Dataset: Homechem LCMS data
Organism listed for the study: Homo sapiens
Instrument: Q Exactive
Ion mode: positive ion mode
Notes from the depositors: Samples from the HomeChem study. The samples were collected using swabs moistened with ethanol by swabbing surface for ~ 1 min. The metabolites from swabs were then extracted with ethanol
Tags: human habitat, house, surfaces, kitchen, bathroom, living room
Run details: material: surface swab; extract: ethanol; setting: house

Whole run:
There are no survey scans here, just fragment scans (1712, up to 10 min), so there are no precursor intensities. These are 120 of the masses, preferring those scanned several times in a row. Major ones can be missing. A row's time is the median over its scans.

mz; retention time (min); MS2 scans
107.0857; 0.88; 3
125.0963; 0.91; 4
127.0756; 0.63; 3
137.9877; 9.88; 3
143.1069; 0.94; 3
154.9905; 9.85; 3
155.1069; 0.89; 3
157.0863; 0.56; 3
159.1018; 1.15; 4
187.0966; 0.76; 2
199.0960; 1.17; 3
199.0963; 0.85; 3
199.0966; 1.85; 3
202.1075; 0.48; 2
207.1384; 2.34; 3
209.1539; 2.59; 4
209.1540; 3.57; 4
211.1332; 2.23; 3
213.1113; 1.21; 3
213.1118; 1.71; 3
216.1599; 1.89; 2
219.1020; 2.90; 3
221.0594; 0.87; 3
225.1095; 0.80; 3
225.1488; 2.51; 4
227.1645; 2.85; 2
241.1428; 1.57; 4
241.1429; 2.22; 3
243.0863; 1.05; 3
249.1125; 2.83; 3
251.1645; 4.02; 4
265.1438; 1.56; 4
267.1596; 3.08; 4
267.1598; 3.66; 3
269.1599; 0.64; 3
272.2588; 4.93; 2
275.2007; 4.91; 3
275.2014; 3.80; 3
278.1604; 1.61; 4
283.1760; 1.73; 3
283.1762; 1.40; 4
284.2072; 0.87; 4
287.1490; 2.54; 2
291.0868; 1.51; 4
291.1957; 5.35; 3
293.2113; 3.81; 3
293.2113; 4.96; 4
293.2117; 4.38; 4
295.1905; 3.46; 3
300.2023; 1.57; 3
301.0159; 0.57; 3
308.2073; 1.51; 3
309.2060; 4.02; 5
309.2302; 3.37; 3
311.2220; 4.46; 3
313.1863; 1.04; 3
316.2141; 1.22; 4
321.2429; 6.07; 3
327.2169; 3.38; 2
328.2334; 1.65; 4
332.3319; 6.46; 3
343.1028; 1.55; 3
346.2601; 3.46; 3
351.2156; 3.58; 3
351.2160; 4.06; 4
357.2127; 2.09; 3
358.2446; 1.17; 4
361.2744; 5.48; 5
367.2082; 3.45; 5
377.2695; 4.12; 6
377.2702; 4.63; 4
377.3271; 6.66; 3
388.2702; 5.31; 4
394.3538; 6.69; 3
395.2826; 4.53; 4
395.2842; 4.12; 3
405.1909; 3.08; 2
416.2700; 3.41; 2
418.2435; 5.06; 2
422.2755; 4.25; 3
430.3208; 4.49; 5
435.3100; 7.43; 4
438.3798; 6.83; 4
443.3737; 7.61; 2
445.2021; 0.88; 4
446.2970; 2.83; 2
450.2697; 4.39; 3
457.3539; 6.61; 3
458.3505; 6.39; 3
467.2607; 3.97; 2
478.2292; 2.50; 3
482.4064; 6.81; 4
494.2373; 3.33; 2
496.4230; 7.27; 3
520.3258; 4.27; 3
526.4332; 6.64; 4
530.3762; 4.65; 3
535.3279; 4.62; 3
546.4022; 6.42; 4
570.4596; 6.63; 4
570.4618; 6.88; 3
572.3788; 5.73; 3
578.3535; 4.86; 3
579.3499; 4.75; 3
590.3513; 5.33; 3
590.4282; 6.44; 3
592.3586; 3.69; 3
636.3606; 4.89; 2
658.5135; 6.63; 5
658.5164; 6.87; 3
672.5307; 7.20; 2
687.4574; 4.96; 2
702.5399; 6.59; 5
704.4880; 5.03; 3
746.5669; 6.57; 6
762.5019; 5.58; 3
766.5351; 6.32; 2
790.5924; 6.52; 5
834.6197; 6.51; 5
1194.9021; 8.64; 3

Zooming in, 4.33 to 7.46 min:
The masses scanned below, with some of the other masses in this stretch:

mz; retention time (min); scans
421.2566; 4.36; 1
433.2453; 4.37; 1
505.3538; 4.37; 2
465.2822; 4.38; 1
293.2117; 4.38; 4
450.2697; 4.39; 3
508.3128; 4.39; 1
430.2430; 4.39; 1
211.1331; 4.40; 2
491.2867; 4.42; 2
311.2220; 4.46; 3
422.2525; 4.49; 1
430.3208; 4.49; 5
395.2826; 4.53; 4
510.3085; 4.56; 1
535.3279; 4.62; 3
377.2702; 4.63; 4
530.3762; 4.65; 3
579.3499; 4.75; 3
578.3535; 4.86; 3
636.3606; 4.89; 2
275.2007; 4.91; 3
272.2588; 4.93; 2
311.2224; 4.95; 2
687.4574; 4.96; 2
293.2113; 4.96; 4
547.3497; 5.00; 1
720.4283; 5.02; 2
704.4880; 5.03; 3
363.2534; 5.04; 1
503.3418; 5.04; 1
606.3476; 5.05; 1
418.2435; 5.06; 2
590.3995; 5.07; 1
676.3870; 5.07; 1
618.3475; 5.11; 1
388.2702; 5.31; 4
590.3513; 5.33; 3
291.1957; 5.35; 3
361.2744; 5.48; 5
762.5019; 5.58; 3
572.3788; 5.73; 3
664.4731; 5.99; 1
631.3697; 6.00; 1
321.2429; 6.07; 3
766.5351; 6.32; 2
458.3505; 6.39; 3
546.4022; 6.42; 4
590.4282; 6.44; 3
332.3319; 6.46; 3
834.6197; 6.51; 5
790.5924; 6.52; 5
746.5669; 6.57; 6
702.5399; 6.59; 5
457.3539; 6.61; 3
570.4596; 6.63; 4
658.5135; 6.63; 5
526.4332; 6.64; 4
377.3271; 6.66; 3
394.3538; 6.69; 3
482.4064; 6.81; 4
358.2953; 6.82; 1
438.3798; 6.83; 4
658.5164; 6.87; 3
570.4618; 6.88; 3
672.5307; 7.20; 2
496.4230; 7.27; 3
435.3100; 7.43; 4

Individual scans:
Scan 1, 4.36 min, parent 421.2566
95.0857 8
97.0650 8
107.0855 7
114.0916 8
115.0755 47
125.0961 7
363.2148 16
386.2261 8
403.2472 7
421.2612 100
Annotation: Low-mass fragments fit 125.0961 C8H13O+, 115.0755 C6H11O2+, 114.0916 C6H12NO+, 107.0855 C8H11+, 97.0650 C6H9O+, 95.0857 C7H11+. No formula scored well. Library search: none.

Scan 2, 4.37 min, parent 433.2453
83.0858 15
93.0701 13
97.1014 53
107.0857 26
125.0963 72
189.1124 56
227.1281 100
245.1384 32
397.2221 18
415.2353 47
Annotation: Reads as magnesium adduct ion (MgC18H39N3O5S+). Estimated probability 0.54.

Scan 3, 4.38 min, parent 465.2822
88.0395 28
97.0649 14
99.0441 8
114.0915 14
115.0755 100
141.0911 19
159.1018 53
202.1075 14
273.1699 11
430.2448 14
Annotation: Ion formula probably C24H42NaO7+. The call may need more than this one scan. Estimated probability 0.63.
Annotated peaks: 97.0649 C6H9O+; 99.0441 C5H7O2+; 115.0755 C6H11O2+; 141.0911 C8H13O2+; 159.1018 C8H15O3+; 273.1699 C14H25O5+

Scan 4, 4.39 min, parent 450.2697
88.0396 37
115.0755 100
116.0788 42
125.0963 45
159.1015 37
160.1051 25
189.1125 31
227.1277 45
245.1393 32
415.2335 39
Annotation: Ion formula probably C21H40NO9+. Estimated probability 0.66.
Annotated peaks: 115.0755 C6H11O2+; 125.0963 C8H13O+; 159.1015 C8H15O3+; 189.1125 C9H17O4+; 227.1277 C12H19O4+; 245.1393 C12H21O5+; 415.2335 C21H35O8+ (loss of H2O + NH3)

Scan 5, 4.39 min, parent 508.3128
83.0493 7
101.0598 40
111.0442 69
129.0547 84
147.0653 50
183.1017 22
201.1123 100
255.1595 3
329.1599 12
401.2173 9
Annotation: Likely O=C(CCCCC(=O)OCCCCOC(=O)CCCCC(=O)OCCCCO)OCCCCO (C24H42O10, [M+NH4]+). Estimated probability 0.78. Likely class: Carboxylic acids and derivatives.
Annotated peaks: 83.0493 C5H7O+; 101.0598 C5H9O2+; 111.0442 C6H7O2+; 129.0547 C6H9O3+; 147.0653 C6H11O4+; 183.1017 C10H15O3+; 201.1123 C10H17O4+
Ranked candidates for C24H42O10 [M+NH4]+: O=C(CCCCC(=O)OCCCCOC(=O)CCCCC(=O)OCCCCO)OCCCCO: 78%; other: 22%

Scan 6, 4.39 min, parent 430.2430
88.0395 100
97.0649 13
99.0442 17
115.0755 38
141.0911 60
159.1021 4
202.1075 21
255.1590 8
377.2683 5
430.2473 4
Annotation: Low-mass fragments fit 141.0911 C8H13O2+, 115.0755 C6H11O2+, 99.0442 C5H7O2+, 97.0649 C6H9O+, 88.0395 C3H6NO2+. Tentative formulas, best first: C21H36NO8+, score 0.27. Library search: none.

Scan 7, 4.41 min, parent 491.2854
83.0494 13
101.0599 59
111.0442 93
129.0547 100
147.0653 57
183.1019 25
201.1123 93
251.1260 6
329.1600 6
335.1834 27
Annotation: Comes out with scan 5, and together they fit one molecule, C24H42O10, as [M+NH4]+ there and [M+H]+ here. Likely O=C(CCCCC(=O)OCCCCOC(=O)CCCCC(=O)OCCCCO)OCCCCO (C24H42O10, [M+H]+). Estimated probability 0.71. Likely class: Carboxylic acids and derivatives.
Annotated peaks: 83.0494 C5H7O+; 101.0599 C5H9O2+; 111.0442 C6H7O2+; 129.0547 C6H9O3+; 147.0653 C6H11O4+; 183.1019 C10H15O3+; 201.1123 C10H17O4+; 329.1600 C16H25O7+
Ranked candidates for C24H42O10 [M+H]+: O=C(CCCCC(=O)OCCCCOC(=O)CCCCC(=O)OCCCCO)OCCCCO: 71%; other: 29%

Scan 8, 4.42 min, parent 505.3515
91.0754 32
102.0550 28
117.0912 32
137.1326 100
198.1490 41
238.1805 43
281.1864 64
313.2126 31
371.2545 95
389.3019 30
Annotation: Low-mass fragments fit 137.1326 C10H17+, 117.0912 C6H13O2+, 102.0550 C4H8NO2+, 91.0754 C4H11O2+. No formula scored well. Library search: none.

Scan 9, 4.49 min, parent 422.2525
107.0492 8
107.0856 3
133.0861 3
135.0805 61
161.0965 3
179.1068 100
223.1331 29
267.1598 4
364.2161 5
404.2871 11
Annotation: Ion C23H36NO6+, likely [M+NH4]+ of C23H32O6; structure open. Estimated probability 0.98. Likely class: Benzene and substituted derivatives.
Annotated peaks: 107.0492 C7H7O+; 135.0805 C9H11O+; 179.1068 C11H15O2+; 223.1331 C13H19O3+; 267.1598 C15H23O4+
Ranked candidates for C23H32O6 [M+NH4]+: CC(C)(c1ccc(OCCOCCO)cc1)c1ccc(OCCOCCO)cc1: 18%; CC(C)(c1ccc(OCCO)cc1)c1ccc(OCCOCCOCCO)cc1 (in silico): 18%; other: 64%

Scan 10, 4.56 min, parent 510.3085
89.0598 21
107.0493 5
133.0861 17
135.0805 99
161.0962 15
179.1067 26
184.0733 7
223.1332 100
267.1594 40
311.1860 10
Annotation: Ion C27H44NO8+, likely [M+NH4]+ of C27H40O8; structure open. Estimated probability 0.97. Likely class: Benzene and substituted derivatives.
Annotated peaks: 107.0493 C7H7O+; 135.0805 C9H11O+; 161.0962 C11H13O+; 179.1067 C11H15O2+; 223.1332 C13H19O3+; 267.1594 C15H23O4+; 311.1860 C17H27O5+
Ranked candidates for C27H40O8 [M+NH4]+: CC(C)(c1ccc(OCCOCCOCCO)cc1)c1ccc(OCCOCCOCCO)cc1: 25%; CC(C)(c1ccc(OCCOCCO)cc1)c1ccc(OCCOCCOCCOCCO)cc1 (in silico): 8%; CCC(c1ccc(OCCOCCOCCO)cc1)c1ccc(OCCOCCOCCO)cc1: 4%; other: 63%

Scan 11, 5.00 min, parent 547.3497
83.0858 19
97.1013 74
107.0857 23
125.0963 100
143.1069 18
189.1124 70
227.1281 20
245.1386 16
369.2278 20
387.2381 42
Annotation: Ion C28H51O10+, likely [M+H]+ of C28H50O10; structure open. Estimated probability 0.84.
Annotated peaks: 83.0858 C6H11+; 97.1013 C7H13+; 107.0857 C8H11+; 125.0963 C8H13O+; 143.1069 C8H15O2+; 189.1124 C9H17O4+; 227.1281 C12H19O4+; 245.1386 C12H21O5+; 369.2278 C20H33O6+; 387.2381 C20H35O7+

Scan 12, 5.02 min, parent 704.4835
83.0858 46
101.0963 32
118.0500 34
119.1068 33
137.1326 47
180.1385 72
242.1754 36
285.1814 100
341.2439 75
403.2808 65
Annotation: Low-mass fragments fit 137.1326 C10H17+, 119.1068 C6H15O2+, 118.0500 C4H8NO3+, 101.0963 C6H13O+, 83.0858 C6H11+. Tentative formulas, best first: C39H66N3O8+, score 0.29; C37H67N3NaO8+, score 0.23. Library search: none.

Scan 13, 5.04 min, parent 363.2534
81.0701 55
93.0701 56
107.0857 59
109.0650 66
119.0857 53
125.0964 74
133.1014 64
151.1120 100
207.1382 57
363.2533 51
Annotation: Level 3: related to the [M+H]+ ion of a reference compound, CC1=C(CCC(C)CC(=O)O)C2(C)CCCC(C)(C)C2C(=O)C1, with +C2H2O (+42.0106 Da). So [M+H]+ of C22H34O4. The formula is firmer than the structure.
Annotated peaks: 81.0701 C6H9+; 93.0701 C7H9+; 107.0857 C8H11+; 109.0650 C7H9O+; 119.0857 C9H11+; 125.0964 C8H13O+; 133.1014 C10H13+; 151.1120 C10H15O+; 207.1382 C13H19O2+; 363.2533 precursor

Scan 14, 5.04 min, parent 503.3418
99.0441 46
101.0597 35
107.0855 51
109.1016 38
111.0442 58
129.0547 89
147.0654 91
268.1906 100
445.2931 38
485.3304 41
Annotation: Neutral losses: H2O to 485.3304. Low-mass fragments fit 147.0654 C6H11O4+, 129.0547 C6H9O3+, 111.0442 C6H7O2+, 109.1016 C8H13+, 107.0855 C8H11+, 101.0597 C5H9O2+, 99.0441 C5H7O2+. No formula scored well. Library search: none.

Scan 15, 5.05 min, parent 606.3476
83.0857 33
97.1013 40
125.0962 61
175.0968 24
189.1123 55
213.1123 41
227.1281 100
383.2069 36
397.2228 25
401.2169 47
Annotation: Ion formula probably C29H52NO12+.
Annotated peaks: 83.0857 C6H11+; 97.1013 C7H13+; 125.0962 C8H13O+; 175.0968 C8H15O4+; 189.1123 C9H17O4+; 213.1123 C11H17O4+; 227.1281 C12H19O4+; 383.2069 C20H31O7+; 397.2228 C21H33O7+; 401.2169 C20H33O8+

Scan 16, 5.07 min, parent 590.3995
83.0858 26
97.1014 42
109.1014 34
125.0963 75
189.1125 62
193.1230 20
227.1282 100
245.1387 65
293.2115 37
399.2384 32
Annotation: Low-mass fragments fit 125.0963 C8H13O+, 109.1014 C8H13+, 97.1014 C7H13+, 83.0858 C6H11+. No formula scored well. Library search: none.

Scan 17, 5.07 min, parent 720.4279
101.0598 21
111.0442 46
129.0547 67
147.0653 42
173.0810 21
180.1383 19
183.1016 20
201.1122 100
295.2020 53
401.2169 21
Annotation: Ion formula probably C34H62N3O13+. Estimated probability 0.64.
Annotated peaks: 101.0598 C5H9O2+; 111.0442 C6H7O2+; 129.0547 C6H9O3+; 147.0653 C6H11O4+; 173.0810 C8H13O4+; 180.1383 C11H18NO+; 183.1016 C10H15O3+; 201.1122 C10H17O4+; 295.2020 C16H27N2O3+; 401.2169 C20H33O8+

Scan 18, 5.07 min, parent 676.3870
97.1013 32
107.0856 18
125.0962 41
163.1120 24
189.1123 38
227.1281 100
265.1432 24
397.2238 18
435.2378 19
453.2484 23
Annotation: Low-mass fragments fit 163.1120 C11H15O+, 125.0962 C8H13O+, 107.0856 C8H11+, 97.1013 C7H13+. Tentative formulas, best first: C40H54NO8+, score 0.12. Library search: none.

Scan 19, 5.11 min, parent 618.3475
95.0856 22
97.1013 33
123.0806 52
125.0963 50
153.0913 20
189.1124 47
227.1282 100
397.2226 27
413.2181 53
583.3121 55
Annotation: Low-mass fragments fit 153.0913 C9H13O2+, 125.0963 C8H13O+, 123.0806 C8H11O+, 97.1013 C7H13+, 95.0856 C7H11+. Tentative formulas, best first: C30H52NO12+, score 0.19. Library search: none.

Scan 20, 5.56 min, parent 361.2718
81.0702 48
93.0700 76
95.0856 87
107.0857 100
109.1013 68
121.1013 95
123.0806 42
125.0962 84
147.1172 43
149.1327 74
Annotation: Low-mass fragments fit 149.1327 C11H17+, 147.1172 C11H15+, 125.0962 C8H13O+, 123.0806 C8H11O+, 121.1013 C9H13+, 109.1013 C8H13+, 107.0857 C8H11+, 95.0856 C7H11+, 93.0700 C7H9+, 81.0702 C6H9+. Tentative formulas, best first: C21H38NaO3+, score 0.24. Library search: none.

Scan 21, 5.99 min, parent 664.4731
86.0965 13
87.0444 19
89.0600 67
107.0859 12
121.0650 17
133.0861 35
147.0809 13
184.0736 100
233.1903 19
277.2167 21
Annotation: Low-mass fragments fit 133.0861 C6H13O3+, 121.0650 C8H9O+, 107.0859 C8H11+, 89.0600 C4H9O2+, 87.0444 C4H7O2+, 86.0965 C5H12N+. Often a marker: 133.0861 (polyethylene glycol unit), 89.0600 (polyethylene glycol unit); isomers are possible. No formula scored well. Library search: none.

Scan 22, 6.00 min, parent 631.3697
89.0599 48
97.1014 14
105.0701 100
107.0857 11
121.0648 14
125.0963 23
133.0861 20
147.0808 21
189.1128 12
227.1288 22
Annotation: Ion formula probably C32H55O12+. Estimated probability 0.59.
Annotated peaks: 89.0599 C4H9O2+; 97.1014 C7H13+; 105.0701 C8H9+; 107.0857 C8H11+; 121.0648 C8H9O+; 125.0963 C8H13O+; 133.0861 C6H13O3+; 147.0808 C10H11O+; 189.1128 C9H17O4+; 227.1288 C12H19O4+

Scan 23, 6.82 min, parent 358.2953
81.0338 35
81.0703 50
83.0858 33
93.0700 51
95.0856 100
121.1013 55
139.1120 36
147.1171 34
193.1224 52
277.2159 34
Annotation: Ion formula C20H40NO4+; adduct and structure open. Estimated probability 0.93.
Annotated peaks: 81.0338 C5H5O+; 81.0703 C6H9+; 83.0858 C6H11+; 93.0700 C7H9+; 95.0856 C7H11+; 121.1013 C9H13+; 139.1120 C9H15O+; 147.1171 C11H15+; 193.1224 C12H17O2+; 277.2159 C18H29O2+

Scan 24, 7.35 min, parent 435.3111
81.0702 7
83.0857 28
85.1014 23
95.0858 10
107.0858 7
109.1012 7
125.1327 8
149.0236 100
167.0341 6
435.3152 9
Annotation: Ion formula probably C26H43O5+. This ion alone may not settle the call. Estimated probability 0.68.
Annotated peaks: 81.0702 C6H9+; 83.0857 C6H11+; 85.1014 C6H13+; 95.0858 C7H11+; 107.0858 C8H11+; 109.1012 C8H13+; 125.1327 C9H17+; 149.0236 C8H5O3+; 167.0341 C8H7O4+; 435.3152 precursor

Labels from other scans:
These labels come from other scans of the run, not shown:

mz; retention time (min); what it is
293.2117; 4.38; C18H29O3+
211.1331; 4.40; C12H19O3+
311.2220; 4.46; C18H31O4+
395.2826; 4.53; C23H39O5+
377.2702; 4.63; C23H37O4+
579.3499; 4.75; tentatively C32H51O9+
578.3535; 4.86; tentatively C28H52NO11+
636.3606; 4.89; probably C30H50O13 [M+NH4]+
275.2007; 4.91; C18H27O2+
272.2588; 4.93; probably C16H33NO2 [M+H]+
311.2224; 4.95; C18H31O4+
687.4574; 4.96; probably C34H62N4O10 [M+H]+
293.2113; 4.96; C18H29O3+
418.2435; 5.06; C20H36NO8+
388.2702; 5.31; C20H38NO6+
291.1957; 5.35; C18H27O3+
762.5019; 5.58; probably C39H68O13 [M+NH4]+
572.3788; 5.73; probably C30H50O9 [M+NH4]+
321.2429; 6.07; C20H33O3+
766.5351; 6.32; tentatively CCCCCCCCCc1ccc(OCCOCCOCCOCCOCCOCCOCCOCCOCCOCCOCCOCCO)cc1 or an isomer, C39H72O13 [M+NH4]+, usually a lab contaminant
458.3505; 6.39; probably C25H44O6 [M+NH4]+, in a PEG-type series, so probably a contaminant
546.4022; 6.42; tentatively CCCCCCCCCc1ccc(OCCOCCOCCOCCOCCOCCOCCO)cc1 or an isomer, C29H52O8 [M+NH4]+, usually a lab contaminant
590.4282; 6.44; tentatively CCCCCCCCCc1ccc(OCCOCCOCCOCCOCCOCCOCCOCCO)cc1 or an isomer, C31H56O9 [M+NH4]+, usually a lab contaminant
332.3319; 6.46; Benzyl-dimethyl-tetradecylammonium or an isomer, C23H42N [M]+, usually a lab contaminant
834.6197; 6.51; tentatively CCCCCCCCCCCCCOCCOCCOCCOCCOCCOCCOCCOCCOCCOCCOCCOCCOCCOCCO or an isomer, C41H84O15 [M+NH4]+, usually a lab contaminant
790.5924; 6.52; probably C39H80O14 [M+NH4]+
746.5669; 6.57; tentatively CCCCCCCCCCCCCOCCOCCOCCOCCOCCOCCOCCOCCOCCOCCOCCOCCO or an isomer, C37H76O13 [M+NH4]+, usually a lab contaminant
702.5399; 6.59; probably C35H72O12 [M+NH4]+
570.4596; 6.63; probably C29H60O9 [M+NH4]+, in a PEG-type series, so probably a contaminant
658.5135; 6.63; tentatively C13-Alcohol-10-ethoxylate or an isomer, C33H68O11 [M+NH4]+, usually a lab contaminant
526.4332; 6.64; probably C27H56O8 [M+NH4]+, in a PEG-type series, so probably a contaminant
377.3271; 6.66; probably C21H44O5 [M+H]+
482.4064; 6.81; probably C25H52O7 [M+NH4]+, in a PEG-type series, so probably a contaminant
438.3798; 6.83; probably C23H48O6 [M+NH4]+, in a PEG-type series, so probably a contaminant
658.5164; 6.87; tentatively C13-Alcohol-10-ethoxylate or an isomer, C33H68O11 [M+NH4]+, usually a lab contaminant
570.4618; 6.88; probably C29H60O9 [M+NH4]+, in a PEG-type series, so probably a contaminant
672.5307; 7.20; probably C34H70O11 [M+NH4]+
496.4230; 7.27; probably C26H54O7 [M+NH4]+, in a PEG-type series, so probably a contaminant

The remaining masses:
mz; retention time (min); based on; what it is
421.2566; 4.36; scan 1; unknown
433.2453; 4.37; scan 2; probably a magnesium adduct ion
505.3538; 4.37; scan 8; unknown
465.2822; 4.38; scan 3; tentatively C24H42NaO7+
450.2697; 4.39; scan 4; tentatively C21H40NO9+
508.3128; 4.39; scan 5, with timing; probably [M+NH4]+ of the molecule that gives 491.2867 (C24H42O10), usually a lab contaminant
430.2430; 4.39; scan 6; unknown
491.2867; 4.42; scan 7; likely O=C(CCCCC(=O)OCCCCOC(=O)CCCCC(=O)OCCCCO)OCCCCO, C24H42O10 [M+H]+, usually a lab contaminant
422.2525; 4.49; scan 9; probably C23H32O6 [M+NH4]+
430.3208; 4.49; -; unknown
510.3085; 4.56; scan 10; probably C27H40O8 [M+NH4]+
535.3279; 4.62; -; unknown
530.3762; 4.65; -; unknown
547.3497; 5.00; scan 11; probably C28H50O10 [M+H]+
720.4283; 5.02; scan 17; tentatively C34H62N3O13+
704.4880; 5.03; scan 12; unknown
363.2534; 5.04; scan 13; probably C22H34O4 [M+H]+
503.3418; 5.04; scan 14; unknown
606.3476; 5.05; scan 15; tentatively C29H52NO12+
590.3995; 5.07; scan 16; unknown
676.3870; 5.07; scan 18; unknown
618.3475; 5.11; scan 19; unknown
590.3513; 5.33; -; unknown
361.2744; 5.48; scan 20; unknown
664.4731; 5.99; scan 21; unknown
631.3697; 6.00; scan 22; tentatively C32H55O12+
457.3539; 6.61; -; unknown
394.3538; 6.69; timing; probably [M+NH4]+ of the molecule that gives 377.3271 (C21H44O5)
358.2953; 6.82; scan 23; C20H40NO4+
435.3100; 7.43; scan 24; tentatively C26H43O5+

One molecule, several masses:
- At 4.42 min, 2 masses probably come from one molecule, likely O=C(CCCCC(=O)OCCCCOC(=O)CCCCC(=O)OCCCCO)OCCCCO (C24H42O10), usually a lab contaminant: 491.2867 [M+H]+ and 508.3128 [M+NH4]+.
- At 6.66 min, 2 masses probably come from one molecule, C21H44O5: 377.3271 [M+H]+ and 394.3538 [M+NH4]+.